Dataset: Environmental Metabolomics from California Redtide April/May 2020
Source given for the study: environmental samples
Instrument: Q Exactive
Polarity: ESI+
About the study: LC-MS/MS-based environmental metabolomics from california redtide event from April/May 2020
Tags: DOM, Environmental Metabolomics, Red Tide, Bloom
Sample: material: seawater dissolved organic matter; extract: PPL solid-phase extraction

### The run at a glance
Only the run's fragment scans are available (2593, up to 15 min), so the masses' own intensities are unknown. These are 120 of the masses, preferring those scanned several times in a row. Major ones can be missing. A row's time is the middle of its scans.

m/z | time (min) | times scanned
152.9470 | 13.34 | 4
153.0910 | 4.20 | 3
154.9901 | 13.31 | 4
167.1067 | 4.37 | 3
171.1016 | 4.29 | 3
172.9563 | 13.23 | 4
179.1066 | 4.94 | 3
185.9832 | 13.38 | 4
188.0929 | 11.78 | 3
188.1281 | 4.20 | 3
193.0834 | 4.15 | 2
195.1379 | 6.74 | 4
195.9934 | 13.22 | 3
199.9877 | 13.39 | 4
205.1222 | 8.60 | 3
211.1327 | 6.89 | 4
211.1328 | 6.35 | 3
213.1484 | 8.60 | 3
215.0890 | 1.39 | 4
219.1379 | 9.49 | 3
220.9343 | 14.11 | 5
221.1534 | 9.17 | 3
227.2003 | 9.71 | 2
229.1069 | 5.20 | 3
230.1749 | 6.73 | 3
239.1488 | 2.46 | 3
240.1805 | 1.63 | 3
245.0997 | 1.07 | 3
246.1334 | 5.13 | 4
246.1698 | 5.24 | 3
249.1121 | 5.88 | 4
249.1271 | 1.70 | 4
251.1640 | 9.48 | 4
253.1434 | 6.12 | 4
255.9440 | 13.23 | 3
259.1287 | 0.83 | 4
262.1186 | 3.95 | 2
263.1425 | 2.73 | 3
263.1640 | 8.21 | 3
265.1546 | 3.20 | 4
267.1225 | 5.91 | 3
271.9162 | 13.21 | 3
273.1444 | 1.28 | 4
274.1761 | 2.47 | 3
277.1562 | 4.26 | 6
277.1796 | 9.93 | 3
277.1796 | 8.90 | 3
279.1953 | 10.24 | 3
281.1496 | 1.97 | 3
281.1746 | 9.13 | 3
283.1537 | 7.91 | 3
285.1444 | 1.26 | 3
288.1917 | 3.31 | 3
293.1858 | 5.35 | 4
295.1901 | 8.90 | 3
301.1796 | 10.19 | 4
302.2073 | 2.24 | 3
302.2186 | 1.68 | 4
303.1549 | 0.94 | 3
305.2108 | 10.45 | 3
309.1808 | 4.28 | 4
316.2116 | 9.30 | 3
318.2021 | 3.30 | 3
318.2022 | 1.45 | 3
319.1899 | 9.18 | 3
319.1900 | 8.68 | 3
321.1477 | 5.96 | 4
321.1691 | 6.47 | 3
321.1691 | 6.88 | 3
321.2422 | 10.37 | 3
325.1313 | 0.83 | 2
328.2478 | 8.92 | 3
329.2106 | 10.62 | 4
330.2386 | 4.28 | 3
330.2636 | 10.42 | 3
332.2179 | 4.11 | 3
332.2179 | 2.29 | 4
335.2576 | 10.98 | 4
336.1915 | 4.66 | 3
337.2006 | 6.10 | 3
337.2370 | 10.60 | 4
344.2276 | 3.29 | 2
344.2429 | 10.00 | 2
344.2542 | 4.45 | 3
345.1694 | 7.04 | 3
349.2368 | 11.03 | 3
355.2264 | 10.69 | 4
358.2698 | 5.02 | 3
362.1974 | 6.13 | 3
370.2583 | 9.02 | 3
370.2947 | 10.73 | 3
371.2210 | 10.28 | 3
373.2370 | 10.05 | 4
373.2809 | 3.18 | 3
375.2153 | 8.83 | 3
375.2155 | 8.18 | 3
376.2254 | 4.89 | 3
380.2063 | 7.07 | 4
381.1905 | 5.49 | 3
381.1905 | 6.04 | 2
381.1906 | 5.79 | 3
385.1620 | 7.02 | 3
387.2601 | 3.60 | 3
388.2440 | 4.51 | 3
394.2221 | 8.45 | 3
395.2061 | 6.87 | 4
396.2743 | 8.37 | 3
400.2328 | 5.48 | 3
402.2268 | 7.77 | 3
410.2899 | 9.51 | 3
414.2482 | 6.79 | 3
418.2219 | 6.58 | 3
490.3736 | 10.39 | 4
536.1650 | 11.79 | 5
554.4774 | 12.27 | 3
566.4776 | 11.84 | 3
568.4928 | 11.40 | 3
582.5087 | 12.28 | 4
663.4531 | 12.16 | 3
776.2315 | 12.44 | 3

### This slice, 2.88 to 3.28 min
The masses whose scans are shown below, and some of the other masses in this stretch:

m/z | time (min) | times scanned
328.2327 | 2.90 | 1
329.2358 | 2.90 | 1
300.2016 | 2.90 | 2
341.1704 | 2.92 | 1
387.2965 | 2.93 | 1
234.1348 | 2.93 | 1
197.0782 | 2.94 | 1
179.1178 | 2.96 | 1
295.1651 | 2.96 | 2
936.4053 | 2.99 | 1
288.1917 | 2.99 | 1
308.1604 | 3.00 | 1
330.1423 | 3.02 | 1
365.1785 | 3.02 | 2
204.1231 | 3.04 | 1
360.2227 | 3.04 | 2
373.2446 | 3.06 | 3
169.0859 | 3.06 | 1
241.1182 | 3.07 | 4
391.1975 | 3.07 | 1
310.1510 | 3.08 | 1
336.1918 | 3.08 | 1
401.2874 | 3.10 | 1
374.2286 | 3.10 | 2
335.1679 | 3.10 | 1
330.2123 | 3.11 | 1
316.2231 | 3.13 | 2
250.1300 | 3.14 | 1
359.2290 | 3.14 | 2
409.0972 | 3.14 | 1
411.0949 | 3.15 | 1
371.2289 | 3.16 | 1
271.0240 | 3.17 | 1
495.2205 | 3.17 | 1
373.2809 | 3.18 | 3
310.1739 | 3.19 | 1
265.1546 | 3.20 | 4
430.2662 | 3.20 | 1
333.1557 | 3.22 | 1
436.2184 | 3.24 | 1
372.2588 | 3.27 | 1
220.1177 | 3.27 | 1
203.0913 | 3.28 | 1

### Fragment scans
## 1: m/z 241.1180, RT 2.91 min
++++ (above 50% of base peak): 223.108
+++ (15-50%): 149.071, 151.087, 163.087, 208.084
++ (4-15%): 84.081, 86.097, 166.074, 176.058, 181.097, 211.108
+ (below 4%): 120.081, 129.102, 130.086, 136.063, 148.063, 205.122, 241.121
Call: Likely formula C11H16N2O4 ([M+H]+, ion C11H17N2O4+). Estimated probability 0.98.
Fragment ions: 241.121 C11H17N2O4+ precursor; 223.108 C11H15N2O3+ (H2O lost); 211.108 C10H15N2O3+ (CH2O lost); 208.084 C10H12N2O3+•; 181.097 C9H13N2O2+ (C2H4O2 lost); 163.087 C9H11N2O+ (C2H6O3 lost); 151.087 C8H11N2O+ (C3H6O3 lost); 149.071 C8H9N2O+ (C3H8O3 lost); 86.097 C5H12N+ (C6H5NO4 lost); 84.081 C5H10N+ (C6H7NO4 lost)

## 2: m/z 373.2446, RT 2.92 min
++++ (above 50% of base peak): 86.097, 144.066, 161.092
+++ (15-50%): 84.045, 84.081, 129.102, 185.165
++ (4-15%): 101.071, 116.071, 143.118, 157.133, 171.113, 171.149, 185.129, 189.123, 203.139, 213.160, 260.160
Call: Level 3: related to the [M+H]+ ion of leucylvalyllysine, CC(C)CC(N)C(=O)NC(C(=O)NC(CCCCN)C(=O)O)C(C)C, with +O -H2 (+13.9793 Da). (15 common, 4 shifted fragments) Likely C17H32N4O5, observed as [M+H]+. The formula is firmer than the structure.
Fragment ions: 260.160 C11H22N3O4+ (C6H11NO lost); 213.160 C11H21N2O2+ (C6H12N2O3 lost); 185.165 C10H21N2O+ (C7H12N2O4 lost); 161.092 C6H13N2O3+; 144.066 C6H10NO3+; 129.102 C6H13N2O+; 116.071 C5H10NO2+; 101.071 C4H9N2O+; 86.097 C5H12N+; 84.081 C5H10N+; 84.045 C4H6NO+

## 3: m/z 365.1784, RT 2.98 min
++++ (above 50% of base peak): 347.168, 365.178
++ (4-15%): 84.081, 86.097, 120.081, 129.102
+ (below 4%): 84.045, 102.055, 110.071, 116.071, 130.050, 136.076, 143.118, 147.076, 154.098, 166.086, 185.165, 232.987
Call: Losses from the precursor: H2O to 347.168. Fragments with one fitting formula: 129.102 C6H13N2O+, 120.081 C8H10N+, 86.097 C5H12N+, 84.081 C5H10N+. No confident formula. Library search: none.

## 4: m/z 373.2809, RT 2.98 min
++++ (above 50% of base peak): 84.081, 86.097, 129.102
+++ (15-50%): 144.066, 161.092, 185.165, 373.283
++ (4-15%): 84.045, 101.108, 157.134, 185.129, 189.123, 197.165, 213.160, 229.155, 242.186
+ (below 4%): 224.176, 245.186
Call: Tentatively Leu-Lys-Leu, CC(C)CC(N)C(=O)NC(CCCCN)C(=O)NC(CC(C)C)C(=O)O or a related isomer (C18H36N4O4, [M+H]+). Estimated probability 0.51.
Fragment ions: 373.283 C18H37N4O4+ precursor; 242.186 C12H24N3O2+ (C6H13NO2 lost); 229.155 C11H21N2O3+ (C7H16N2O lost); 213.160 C11H21N2O2+ (C7H16N2O2 lost); 197.165 C11H21N2O+ (C7H16N2O3 lost); 189.123 C8H17N2O3+ (C10H20N2O lost); 185.165 C10H21N2O+ (C8H16N2O3 lost); 185.129 C9H17N2O2+ (C9H20N2O2 lost); 161.092 C6H13N2O3+; 157.134 C8H17N2O+; 144.066 C6H10NO3+; 129.102 C6H13N2O+; 101.108 C5H13N2+; 86.097 C5H12N+; 84.081 C5H10N+; 84.045 C4H6NO+

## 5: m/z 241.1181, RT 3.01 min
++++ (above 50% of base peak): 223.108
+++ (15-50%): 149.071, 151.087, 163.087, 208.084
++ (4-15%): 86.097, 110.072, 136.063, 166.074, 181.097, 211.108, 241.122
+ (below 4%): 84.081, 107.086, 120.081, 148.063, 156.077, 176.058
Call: Likely formula C11H16N2O4 ([M+H]+, ion C11H17N2O4+). Estimated probability 0.97.
Fragment ions: 223.108 C11H15N2O3+ (H2O lost); 211.108 C10H15N2O3+ (CH2O lost); 208.084 C10H12N2O3+•; 181.097 C9H13N2O2+ (C2H4O2 lost); 163.087 C9H11N2O+ (C2H6O3 lost); 151.087 C8H11N2O+ (C3H6O3 lost); 149.071 C8H9N2O+ (C3H8O3 lost); 86.097 C5H12N+ (C6H5NO4 lost)

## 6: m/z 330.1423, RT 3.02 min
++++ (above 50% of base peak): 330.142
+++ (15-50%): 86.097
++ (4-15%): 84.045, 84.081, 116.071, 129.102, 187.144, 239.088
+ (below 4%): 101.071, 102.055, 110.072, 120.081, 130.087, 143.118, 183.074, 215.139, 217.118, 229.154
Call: Likely formula C15H21N3O4 ([M+Na]+, ion C15H21N3NaO4+). This ion alone may not settle the call. Estimated probability 0.88.
Fragment ions: 330.142 C15H21N3NaO4+ precursor; 217.118 C9H17N2O4+ (C6H4NNa lost); 215.139 C10H19N2O3+ (C5H2NNaO lost); 187.144 C9H19N2O2+ (C6H2NNaO2 lost); 183.074 C6H12N2NaO3+ (C9H9NO lost); 143.118 C7H15N2O+ (C8H6NNaO3 lost); 130.087 C6H12NO2+; 129.102 C6H13N2O+; 120.081 C8H10N+; 116.071 C5H10NO2+; 110.072 C5H8N3+; 102.055 C4H8NO2+; 101.071 C4H9N2O+; 86.097 C5H12N+; 84.081 C5H10N+; 84.045 C4H6NO+

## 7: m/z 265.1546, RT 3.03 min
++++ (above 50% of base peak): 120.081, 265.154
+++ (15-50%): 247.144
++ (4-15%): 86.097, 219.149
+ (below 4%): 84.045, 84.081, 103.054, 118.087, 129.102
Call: Likely formula C14H20N2O3 ([M+H]+, ion C14H21N2O3+). Estimated probability 0.93.
Fragment ions: 265.154 C14H21N2O3+ precursor; 247.144 C14H19N2O2+ (H2O lost); 219.149 C13H19N2O+ (CH2O2 lost); 120.081 C8H10N+ (C6H11NO3 lost); 86.097 C5H12N+ (C9H9NO3 lost)

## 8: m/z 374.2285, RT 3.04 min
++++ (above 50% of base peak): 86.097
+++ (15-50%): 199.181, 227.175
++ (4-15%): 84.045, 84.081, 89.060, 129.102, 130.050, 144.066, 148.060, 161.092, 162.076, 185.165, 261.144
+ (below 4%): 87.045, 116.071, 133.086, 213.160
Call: Tentatively Ile-Ile-Glu, CCC(C)C(N)C(=O)NC(C(=O)NC(CCC(=O)O)C(=O)O)C(C)CC or a related isomer (C17H31N3O6, [M+H]+). Estimated probability 0.51.
Fragment ions: 261.144 C11H21N2O5+ (C6H11NO lost); 227.175 C12H23N2O2+ (C5H9NO4 lost); 199.181 C11H23N2O+ (C6H9NO5 lost); 185.165 C10H21N2O+ (C7H11NO5 lost); 162.076 C6H12NO4+; 161.092 C6H13N2O3+; 148.060 C5H10NO4+; 144.066 C6H10NO3+; 130.050 C5H8NO3+; 129.102 C6H13N2O+; 89.060 C4H9O2+; 86.097 C5H12N+; 84.081 C5H10N+; 84.045 C4H6NO+
Structure candidates for C17H31N3O6 [M+H]+, most likely first: Ile-Ile-Glu, CCC(C)C(N)C(=O)NC(C(=O)NC(CCC(=O)O)C(=O)O)C(C)CC (16%); Leu-Leu-Glu, CC(C)CC(N)C(=O)NC(CC(C)C)C(=O)NC(CCC(=O)O)C(=O)O (10%); Ile-Leu-Glu, CCC(C)C(N)C(=O)NC(CC(C)C)C(=O)NC(CCC(=O)O)C(=O)O (7%); Leu-Ile-Glu, CCC(C)C(NC(=O)C(N)CC(C)C)C(=O)NC(CCC(=O)O)C(=O)O (5%); other (62%)

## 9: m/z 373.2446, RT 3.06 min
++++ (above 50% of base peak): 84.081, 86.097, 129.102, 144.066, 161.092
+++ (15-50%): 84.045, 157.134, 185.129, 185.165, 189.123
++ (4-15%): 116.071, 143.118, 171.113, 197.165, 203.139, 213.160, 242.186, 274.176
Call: Likely formula C17H32N4O5 ([M+H]+, ion C17H33N4O5+). Estimated probability 0.88.
Fragment ions: 274.176 C12H24N3O4+ (C5H9NO lost); 242.186 C12H24N3O2+ (C5H9NO3 lost); 213.160 C11H21N2O2+ (C6H12N2O3 lost); 203.139 C9H19N2O3+ (C8H14N2O2 lost); 197.165 C11H21N2O+ (C6H12N2O4 lost); 189.123 C8H17N2O3+ (C9H16N2O2 lost); 185.165 C10H21N2O+ (C7H12N2O4 lost); 185.129 C9H17N2O2+ (C8H16N2O3 lost); 171.113 C8H15N2O2+; 161.092 C6H13N2O3+; 157.134 C8H17N2O+; 144.066 C6H10NO3+; 143.118 C7H15N2O+; 129.102 C6H13N2O+; 116.071 C5H10NO2+; 86.097 C5H12N+; 84.081 C5H10N+; 84.045 C4H6NO+

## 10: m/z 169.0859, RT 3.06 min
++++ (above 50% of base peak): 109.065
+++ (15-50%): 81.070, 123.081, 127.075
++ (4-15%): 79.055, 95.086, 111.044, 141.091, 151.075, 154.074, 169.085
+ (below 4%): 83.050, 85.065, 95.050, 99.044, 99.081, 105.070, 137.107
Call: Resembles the [M+H-H2O]+ spectrum of 3-hydroxy-4,6-nonadienoic acid (CCC=CC=CC(O)CC(=O)O, m/z 153.0910); the precursor differs by +O. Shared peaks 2, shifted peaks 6. That gives C9H13O3+. The link is tentative.
Fragment ions: 169.085 C9H13O3+ precursor; 151.075 C9H11O2+ (H2O lost); 127.075 C7H11O2+ (C2H2O lost); 123.081 C8H11O+ (CH2O2 lost); 111.044 C6H7O2+ (C3H6O lost); 109.065 C7H9O+ (C2H4O2 lost); 105.070 C8H9+ (CH2O2 + H2O lost); 99.044 C5H7O2+ (C4H6O lost); 95.050 C6H7O+ (C3H6O2 lost); 83.050 C5H7O+ (C4H6O2 lost); 81.070 C6H9+ (C3H4O3 lost); 79.055 C6H7+ (C3H6O3 lost)

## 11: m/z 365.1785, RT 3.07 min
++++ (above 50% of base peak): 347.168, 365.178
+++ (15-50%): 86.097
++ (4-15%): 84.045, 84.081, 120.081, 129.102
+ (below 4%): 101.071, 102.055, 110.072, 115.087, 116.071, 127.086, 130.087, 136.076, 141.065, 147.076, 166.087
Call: Best ion formula, uncertain: C15H26N4NaO5+. This spectrum alone may not be enough to confirm it.

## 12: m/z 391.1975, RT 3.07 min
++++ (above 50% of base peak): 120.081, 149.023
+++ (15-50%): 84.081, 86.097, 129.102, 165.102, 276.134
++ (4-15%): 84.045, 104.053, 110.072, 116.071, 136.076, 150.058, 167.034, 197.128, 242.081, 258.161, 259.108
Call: Tentatively Phe-Gln-Pro, NC(=O)CCC(NC(=O)C(N)Cc1ccccc1)C(=O)N1CCCC1C(=O)O or a related isomer (C19H26N4O5, [M+H]+). Estimated probability 0.65.
Fragment ions: 276.134 C14H18N3O3+ (C5H9NO2 lost); 259.108 C14H15N2O3+ (C5H12N2O2 lost); 258.161 C15H20N3O+ (C4H7NO4 lost); 242.081 C14H12NO3+ (C5H15N3O2 lost); 197.128 C10H17N2O2+ (C9H10N2O3 lost); 167.034 C8H7O4+; 165.102 C9H13N2O+; 149.023 C8H5O3+; 136.076 C8H10NO+; 129.102 C6H13N2O+; 120.081 C8H10N+; 116.071 C5H10NO2+; 110.072 C5H8N3+; 86.097 C5H12N+; 84.081 C5H10N+; 84.045 C4H6NO+

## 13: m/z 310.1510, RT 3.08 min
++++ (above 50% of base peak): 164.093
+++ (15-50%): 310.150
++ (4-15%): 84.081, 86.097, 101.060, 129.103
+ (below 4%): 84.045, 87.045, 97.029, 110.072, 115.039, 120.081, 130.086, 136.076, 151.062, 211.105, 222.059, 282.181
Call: The ion is C13H20N5O4+. Estimated probability 0.99.
Fragment ions: 310.150 C13H20N5O4+ precursor; 164.093 C7H10N5+ (C6H10O4 lost); 129.103 C6H13N2O+ (C7H7N3O3 lost); 101.060 C5H9O2+; 86.097 C5H12N+; 84.081 C5H10N+

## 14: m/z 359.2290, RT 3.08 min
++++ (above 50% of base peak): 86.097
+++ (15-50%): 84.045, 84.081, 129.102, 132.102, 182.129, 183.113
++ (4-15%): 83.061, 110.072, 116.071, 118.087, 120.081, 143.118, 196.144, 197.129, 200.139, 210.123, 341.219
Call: Likely formula C16H30N4O5 ([M+H]+, ion C16H31N4O5+). Estimated probability 0.98.
Fragment ions: 341.219 C16H29N4O4+ (H2O lost); 210.123 C10H16N3O2+ (C6H15NO3 lost); 200.139 C9H18N3O2+ (C7H13NO3 lost); 197.129 C10H17N2O2+ (C6H14N2O3 lost); 196.144 C10H18N3O+ (C6H13NO4 lost); 183.113 C9H15N2O2+ (C7H16N2O3 lost); 182.129 C9H16N3O+ (C7H15NO4 lost); 143.118 C7H15N2O+; 132.102 C6H14NO2+; 129.102 C6H13N2O+; 120.081 C8H10N+; 118.087 C5H12NO2+; 116.071 C5H10NO2+; 110.072 C5H8N3+; 86.097 C5H12N+; 84.081 C5H10N+; 84.045 C4H6NO+; 83.061 C4H7N2+

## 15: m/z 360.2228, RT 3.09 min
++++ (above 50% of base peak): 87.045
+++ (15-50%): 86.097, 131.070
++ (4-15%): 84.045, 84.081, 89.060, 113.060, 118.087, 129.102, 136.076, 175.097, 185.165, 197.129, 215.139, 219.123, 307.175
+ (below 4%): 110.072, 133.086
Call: Best ion formula, uncertain: C14H34NO9+. This ion alone may not settle the call. Estimated probability 0.50.
Fragment ions: 307.175 C14H27O7+ (2 H2O + NH3 lost); 175.097 C8H15O4+; 136.076 C8H10NO+; 131.070 C6H11O3+; 118.087 C5H12NO2+; 113.060 C6H9O2+; 89.060 C4H9O2+; 87.045 C4H7O2+; 86.097 C5H12N+; 84.081 C5H10N+; 84.045 C4H6NO+

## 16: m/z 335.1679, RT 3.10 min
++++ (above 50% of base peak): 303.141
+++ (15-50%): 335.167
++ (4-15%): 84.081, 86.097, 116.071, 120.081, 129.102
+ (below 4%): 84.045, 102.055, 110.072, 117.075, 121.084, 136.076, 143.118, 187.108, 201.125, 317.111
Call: Losses from the precursor: CH4O to 303.141. Fragments with one fitting formula: 129.102 C6H13N2O+, 120.081 C8H10N+, 116.071 C5H10NO2+, 86.097 C5H12N+, 84.081 C5H10N+. No confident formula. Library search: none.

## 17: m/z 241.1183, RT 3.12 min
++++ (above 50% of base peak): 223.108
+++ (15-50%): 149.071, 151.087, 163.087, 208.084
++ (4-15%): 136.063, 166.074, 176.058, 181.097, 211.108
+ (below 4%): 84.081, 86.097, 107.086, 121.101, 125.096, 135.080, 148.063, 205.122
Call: The ion is C11H17N2O4+. Estimated probability 0.99.
Fragment ions: 223.108 C11H15N2O3+ (H2O lost); 211.108 C10H15N2O3+ (CH2O lost); 208.084 C10H12N2O3+•; 181.097 C9H13N2O2+ (C2H4O2 lost); 163.087 C9H11N2O+ (C2H6O3 lost); 151.087 C8H11N2O+ (C3H6O3 lost); 149.071 C8H9N2O+ (C3H8O3 lost)

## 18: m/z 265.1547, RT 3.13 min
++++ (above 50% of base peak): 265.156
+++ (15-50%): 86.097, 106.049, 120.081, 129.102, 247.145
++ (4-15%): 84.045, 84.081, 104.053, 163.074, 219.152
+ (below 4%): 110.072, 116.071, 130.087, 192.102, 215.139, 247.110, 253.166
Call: Likely formula C14H20N2O3 ([M+H]+, ion C14H21N2O3+). A better scan would help confirm this. Estimated probability 0.78.
Fragment ions: 265.156 C14H21N2O3+ precursor; 247.145 C14H19N2O2+ (H2O lost); 215.139 C10H19N2O3+ (C4H2 lost); 192.102 C11H14NO2+ (C3H7NO lost); 130.087 C6H12NO2+ (C8H9NO lost); 129.102 C6H13N2O+ (C8H8O2 lost); 120.081 C8H10N+ (C6H11NO3 lost); 116.071 C5H10NO2+ (C9H11NO lost); 106.049 C3H8NO3+ (C11H13N lost); 86.097 C5H12N+ (C9H9NO3 lost); 84.081 C5H10N+ (C9H11NO3 lost); 84.045 C4H6NO+ (C10H15NO2 lost)

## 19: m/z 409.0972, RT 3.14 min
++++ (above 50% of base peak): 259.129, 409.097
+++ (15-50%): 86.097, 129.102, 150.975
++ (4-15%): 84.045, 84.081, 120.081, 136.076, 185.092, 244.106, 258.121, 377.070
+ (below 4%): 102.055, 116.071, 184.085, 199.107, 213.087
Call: Fragments with one fitting formula: 129.102 C6H13N2O+, 120.081 C8H10N+, 86.097 C5H12N+, 84.081 C5H10N+, 84.045 C4H6NO+. No confident formula. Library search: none.

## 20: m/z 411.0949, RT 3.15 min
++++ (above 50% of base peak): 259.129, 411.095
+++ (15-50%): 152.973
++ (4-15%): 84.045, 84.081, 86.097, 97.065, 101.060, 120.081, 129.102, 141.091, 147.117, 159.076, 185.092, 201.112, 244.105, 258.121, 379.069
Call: Candidate ion formulas, none certain: C17H20N2O8P+ 0.67; C18H20ClN2O7+ 0.08. If right, neutral C17H19N2O8P, [M+H]+. Assuming C17H20N2O8P+: assigned ions: 379.069 C16H16N2O7P+, 185.092 C8H13N2O3+, 159.076 C6H11N2O3+, 147.117 C11H15+, 141.091 C8H13O2+, 129.102 C6H13N2O+, 120.081 C8H10N+, 101.060 C5H9O2+, 97.065 C6H9O+, 86.097 C5H12N+, 84.081 C5H10N+, 84.045 C4H6NO+. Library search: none.

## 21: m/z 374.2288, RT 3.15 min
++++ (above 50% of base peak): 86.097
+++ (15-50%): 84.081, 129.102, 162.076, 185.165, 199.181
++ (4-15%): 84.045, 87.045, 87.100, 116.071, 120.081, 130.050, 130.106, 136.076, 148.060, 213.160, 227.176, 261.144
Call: Likely formula C17H31N3O6 ([M+H]+, ion C17H32N3O6+). Estimated probability 0.91.
Fragment ions: 261.144 C11H21N2O5+ (C6H11NO lost); 227.176 C12H23N2O2+ (C5H9NO4 lost); 213.160 C11H21N2O2+ (C6H11NO4 lost); 199.181 C11H23N2O+ (C6H9NO5 lost); 185.165 C10H21N2O+ (C7H11NO5 lost); 162.076 C6H12NO4+; 148.060 C5H10NO4+; 136.076 C8H10NO+; 130.050 C5H8NO3+; 129.102 C6H13N2O+; 120.081 C8H10N+; 116.071 C5H10NO2+; 87.045 C4H7O2+; 86.097 C5H12N+; 84.081 C5H10N+; 84.045 C4H6NO+
Structure candidates for C17H31N3O6 [M+H]+, most likely first: Ile-Ile-Glu, CCC(C)C(N)C(=O)NC(C(=O)NC(CCC(=O)O)C(=O)O)C(C)CC (15%); Leu-Leu-Glu, CC(C)CC(N)C(=O)NC(CC(C)C)C(=O)NC(CCC(=O)O)C(=O)O (10%); Ile-Leu-Glu, CCC(C)C(N)C(=O)NC(CC(C)C)C(=O)NC(CCC(=O)O)C(=O)O (7%); Leu-Ile-Glu, CCC(C)C(NC(=O)C(N)CC(C)C)C(=O)NC(CCC(=O)O)C(=O)O (5%); other (63%)

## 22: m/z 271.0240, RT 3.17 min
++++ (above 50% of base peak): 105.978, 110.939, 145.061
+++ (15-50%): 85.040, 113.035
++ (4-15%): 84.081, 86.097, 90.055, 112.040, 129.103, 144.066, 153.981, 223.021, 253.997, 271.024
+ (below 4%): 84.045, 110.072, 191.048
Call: Likely formula C7H14N2O3S3 ([M+H]+, ion C7H15N2O3S3+). Estimated probability 0.92.
Fragment ions: 271.024 C7H15N2O3S3+ precursor; 253.997 C7H12NO3S3+ (NH3 lost); 223.021 C6H11N2O3S2+ (CH4S lost); 153.981 C3H8NS3+ (C4H7NO3 lost); 145.061 C5H9N2O3+ (C2H6S3 lost); 144.066 C6H10NO3+ (CH5NS3 lost); 129.103 C6H13N2O+ (CH2O2S3 lost); 113.035 C4H5N2O2+; 112.040 C5H6NO2+; 105.978 C2H4NS2+ (C5H11NO3S lost); 90.055 C3H8NO2+ (C4H7NOS3 lost); 86.097 C5H12N+ (C2H3NO3S3 lost); 85.040 C3H5N2O+ (C4H10O2S3 lost); 84.081 C5H10N+ (C2H5NO3S3 lost)
Structure candidates for C7H14N2O3S3 [M+H]+, most likely first: COC(=O)CNC(=O)C(N)CSSSC (in silico) (8%); CSSSCC(N)C(=O)NC(C)C(=O)O (in silico) (4%); other (88%)

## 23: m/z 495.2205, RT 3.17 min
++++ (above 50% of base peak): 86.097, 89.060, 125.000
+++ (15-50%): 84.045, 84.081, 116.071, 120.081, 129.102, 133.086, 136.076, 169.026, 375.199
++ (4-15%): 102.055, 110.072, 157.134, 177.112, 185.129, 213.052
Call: Fragments with one fitting formula: 157.134 C8H17N2O+, 136.076 C8H10NO+, 129.102 C6H13N2O+, 120.081 C8H10N+, 116.071 C5H10NO2+, 102.055 C4H8NO2+, 89.060 C4H9O2+, 86.097 C5H12N+, 84.081 C5H10N+, 84.045 C4H6NO+. Candidate ion formulas, none certain: C19H36N4O9P+ 0.10. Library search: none.

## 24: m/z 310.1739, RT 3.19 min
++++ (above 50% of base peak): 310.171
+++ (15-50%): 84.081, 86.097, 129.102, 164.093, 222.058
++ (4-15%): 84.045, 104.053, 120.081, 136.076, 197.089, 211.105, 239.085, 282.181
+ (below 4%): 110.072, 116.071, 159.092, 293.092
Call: Fragments with one fitting formula: 164.093 C7H10N5+, 129.102 C6H13N2O+, 116.071 C5H10NO2+, 110.072 C5H8N3+, 86.097 C5H12N+, 84.081 C5H10N+, 84.045 C4H6NO+. No confident formula. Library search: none.

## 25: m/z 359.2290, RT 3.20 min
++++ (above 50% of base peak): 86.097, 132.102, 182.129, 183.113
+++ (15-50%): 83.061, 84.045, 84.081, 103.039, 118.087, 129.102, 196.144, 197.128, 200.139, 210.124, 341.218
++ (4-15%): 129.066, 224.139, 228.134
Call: Likely formula C16H30N4O5 ([M+H]+, ion C16H31N4O5+). Estimated probability 0.99.
Fragment ions: 341.218 C16H29N4O4+ (H2O lost); 228.134 C10H18N3O3+ (C6H13NO2 lost); 224.139 C11H18N3O2+ (C5H13NO3 lost); 210.124 C10H16N3O2+ (C6H15NO3 lost); 200.139 C9H18N3O2+ (C7H13NO3 lost); 197.128 C10H17N2O2+ (C6H14N2O3 lost); 196.144 C10H18N3O+ (C6H13NO4 lost); 183.113 C9H15N2O2+ (C7H16N2O3 lost); 182.129 C9H16N3O+ (C7H15NO4 lost); 132.102 C6H14NO2+; 129.102 C6H13N2O+; 129.066 C5H9N2O2+; 118.087 C5H12NO2+; 103.039 C4H7O3+; 86.097 C5H12N+; 84.081 C5H10N+; 84.045 C4H6NO+; 83.061 C4H7N2+

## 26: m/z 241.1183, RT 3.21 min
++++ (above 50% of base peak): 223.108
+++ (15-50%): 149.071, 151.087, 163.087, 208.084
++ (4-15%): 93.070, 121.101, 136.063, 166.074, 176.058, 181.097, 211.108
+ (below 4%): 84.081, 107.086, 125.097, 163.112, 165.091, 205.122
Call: The ion is C11H17N2O4+. Estimated probability 0.99.
Fragment ions: 223.108 C11H15N2O3+ (H2O lost); 211.108 C10H15N2O3+ (CH2O lost); 208.084 C10H12N2O3+•; 181.097 C9H13N2O2+ (C2H4O2 lost); 163.087 C9H11N2O+ (C2H6O3 lost); 151.087 C8H11N2O+ (C3H6O3 lost); 149.071 C8H9N2O+ (C3H8O3 lost); 93.070 C7H9+ (C4H8N2O4 lost)

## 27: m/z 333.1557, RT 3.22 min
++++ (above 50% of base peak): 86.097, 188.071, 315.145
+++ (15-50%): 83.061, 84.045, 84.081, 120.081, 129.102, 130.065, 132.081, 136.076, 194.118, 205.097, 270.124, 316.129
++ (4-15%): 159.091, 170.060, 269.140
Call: Tentatively Glutaminyl-tryptophan, NC(=O)CCC(N)C(=O)NC(Cc1c[nH]c2ccccc12)C(=O)O or a related isomer (C16H20N4O4, [M+H]+). Estimated probability 0.63.
Fragment ions: 316.129 C16H18N3O4+ (NH3 lost); 315.145 C16H19N4O3+ (H2O lost); 270.124 C15H16N3O2+ (CH5NO2 lost); 269.140 C15H17N4O+ (CH2O2 + H2O lost); 205.097 C11H13N2O2+ (C5H8N2O2 lost); 194.118 C11H16NO2+ (C5H5N3O2 lost); 188.071 C11H10NO2+ (C5H11N3O2 lost); 170.060 C11H8NO+ (C5H13N3O3 lost); 159.091 C10H11N2+ (C6H10N2O4 lost); 136.076 C8H10NO+ (C8H11N3O3 lost); 132.081 C9H10N+; 130.065 C9H8N+; 129.102 C6H13N2O+; 120.081 C8H10N+; 86.097 C5H12N+; 84.081 C5H10N+; 84.045 C4H6NO+; 83.061 C4H7N2+

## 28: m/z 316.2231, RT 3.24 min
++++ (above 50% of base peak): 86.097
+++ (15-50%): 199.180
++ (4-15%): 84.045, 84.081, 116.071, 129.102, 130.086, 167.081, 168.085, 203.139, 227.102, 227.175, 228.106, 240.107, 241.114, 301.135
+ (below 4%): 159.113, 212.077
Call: Likely formula C15H29N3O4 ([M+H]+, ion C15H30N3O4+). Estimated probability 0.93.
Fragment ions: 227.175 C12H23N2O2+ (C3H7NO2 lost); 203.139 C9H19N2O3+ (C6H11NO lost); 199.180 C11H23N2O+ (C4H7NO3 lost); 167.081 C8H11N2O2+; 130.086 C6H12NO2+ (C9H18N2O2 lost); 129.102 C6H13N2O+ (C9H17NO3 lost); 116.071 C5H10NO2+; 86.097 C5H12N+; 84.081 C5H10N+; 84.045 C4H6NO+

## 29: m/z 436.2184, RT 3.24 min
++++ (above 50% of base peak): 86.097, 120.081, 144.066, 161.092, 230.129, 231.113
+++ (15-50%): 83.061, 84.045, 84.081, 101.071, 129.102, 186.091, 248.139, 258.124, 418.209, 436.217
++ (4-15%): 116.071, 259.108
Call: Likely formula C20H29N5O6 ([M+H]+, ion C20H30N5O6+). Estimated probability 0.99.
Fragment ions: 436.217 C20H30N5O6+ precursor; 418.209 C20H28N5O5+ (H2O lost); 259.108 C14H15N2O3+ (C6H15N3O3 lost); 258.124 C14H16N3O2+ (C6H14N2O4 lost); 248.139 C13H18N3O2+ (C7H12N2O4 lost); 231.113 C13H15N2O2+; 230.129 C13H16N3O+; 186.091 C12H12NO+; 161.092 C6H13N2O3+; 144.066 C6H10NO3+; 129.102 C6H13N2O+; 120.081 C8H10N+; 116.071 C5H10NO2+; 101.071 C4H9N2O+; 86.097 C5H12N+; 84.081 C5H10N+; 84.045 C4H6NO+; 83.061 C4H7N2+
Structure candidates for C20H29N5O6 [M+H]+, most likely first: COC(=O)C(CCC(N)=O)NC(=O)C(Cc1ccccc1)NC(=O)C(N)CCC(N)=O (in silico) (17%); other (83%)

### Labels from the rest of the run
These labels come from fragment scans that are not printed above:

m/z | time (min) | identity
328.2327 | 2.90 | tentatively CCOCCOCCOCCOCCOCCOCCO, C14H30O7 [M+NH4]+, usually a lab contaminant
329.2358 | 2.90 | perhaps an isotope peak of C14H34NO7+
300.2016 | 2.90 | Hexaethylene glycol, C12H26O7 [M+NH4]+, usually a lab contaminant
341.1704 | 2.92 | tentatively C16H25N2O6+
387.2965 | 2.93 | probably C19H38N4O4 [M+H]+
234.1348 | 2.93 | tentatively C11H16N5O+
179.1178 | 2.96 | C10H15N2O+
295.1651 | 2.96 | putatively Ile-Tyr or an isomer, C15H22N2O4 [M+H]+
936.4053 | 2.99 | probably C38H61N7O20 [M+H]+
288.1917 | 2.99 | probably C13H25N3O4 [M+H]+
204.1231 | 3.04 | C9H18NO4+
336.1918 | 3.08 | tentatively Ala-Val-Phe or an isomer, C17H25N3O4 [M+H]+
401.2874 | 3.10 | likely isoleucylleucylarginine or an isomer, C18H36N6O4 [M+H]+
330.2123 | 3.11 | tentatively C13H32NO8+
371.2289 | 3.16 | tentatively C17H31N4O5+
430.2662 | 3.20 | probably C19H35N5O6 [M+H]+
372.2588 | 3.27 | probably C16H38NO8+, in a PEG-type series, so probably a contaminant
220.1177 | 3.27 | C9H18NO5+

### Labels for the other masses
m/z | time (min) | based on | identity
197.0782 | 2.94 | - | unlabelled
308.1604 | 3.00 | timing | probably [M+H]+ of the molecule that gives 330.1423 (C15H21N3O4)
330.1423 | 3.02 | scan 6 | probably C15H21N3O4 [M+Na]+
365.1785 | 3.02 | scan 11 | tentatively C15H26N4NaO5+
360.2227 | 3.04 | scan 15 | tentatively C14H34NO9+, in a PEG-type series, so probably a contaminant
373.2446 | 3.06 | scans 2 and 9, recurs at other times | probably C17H32N4O5 [M+H]+ (perhaps background, or a peak's tail)
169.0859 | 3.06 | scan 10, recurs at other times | C9H13O3+ (perhaps background, or a peak's tail)
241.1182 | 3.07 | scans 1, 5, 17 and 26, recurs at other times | probably C11H16N2O4 [M+H]+ (perhaps background, or a peak's tail)
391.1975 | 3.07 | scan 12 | tentatively Phe-Gln-Pro or an isomer, C19H26N4O5 [M+H]+
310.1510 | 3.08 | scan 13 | C13H20N5O4+
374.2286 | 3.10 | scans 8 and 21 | tentatively Ile-Ile-Glu or an isomer, C17H31N3O6 [M+H]+
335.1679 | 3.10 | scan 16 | unlabelled
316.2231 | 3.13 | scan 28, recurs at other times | probably C15H29N3O4 [M+H]+ (perhaps background, or a peak's tail)
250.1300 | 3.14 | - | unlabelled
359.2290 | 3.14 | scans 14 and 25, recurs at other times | probably C16H30N4O5 [M+H]+ (perhaps background, or a peak's tail)
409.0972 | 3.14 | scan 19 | unlabelled
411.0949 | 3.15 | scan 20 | unlabelled
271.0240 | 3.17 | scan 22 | probably C7H14N2O3S3 [M+H]+
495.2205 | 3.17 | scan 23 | unlabelled
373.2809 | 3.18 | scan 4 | tentatively Leu-Lys-Leu or an isomer, C18H36N4O4 [M+H]+
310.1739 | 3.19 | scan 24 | unlabelled
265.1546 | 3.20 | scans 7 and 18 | probably C14H20N2O3 [M+H]+
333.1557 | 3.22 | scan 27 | tentatively Glutaminyl-tryptophan or an isomer, C16H20N4O4 [M+H]+
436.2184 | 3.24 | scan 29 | probably C20H29N5O6 [M+H]+
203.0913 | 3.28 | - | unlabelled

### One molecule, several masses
- At 3.02 min, 2 masses probably come from one molecule, C15H21N3O4: 330.1423 [M+Na]+ and 308.1604 [M+H]+.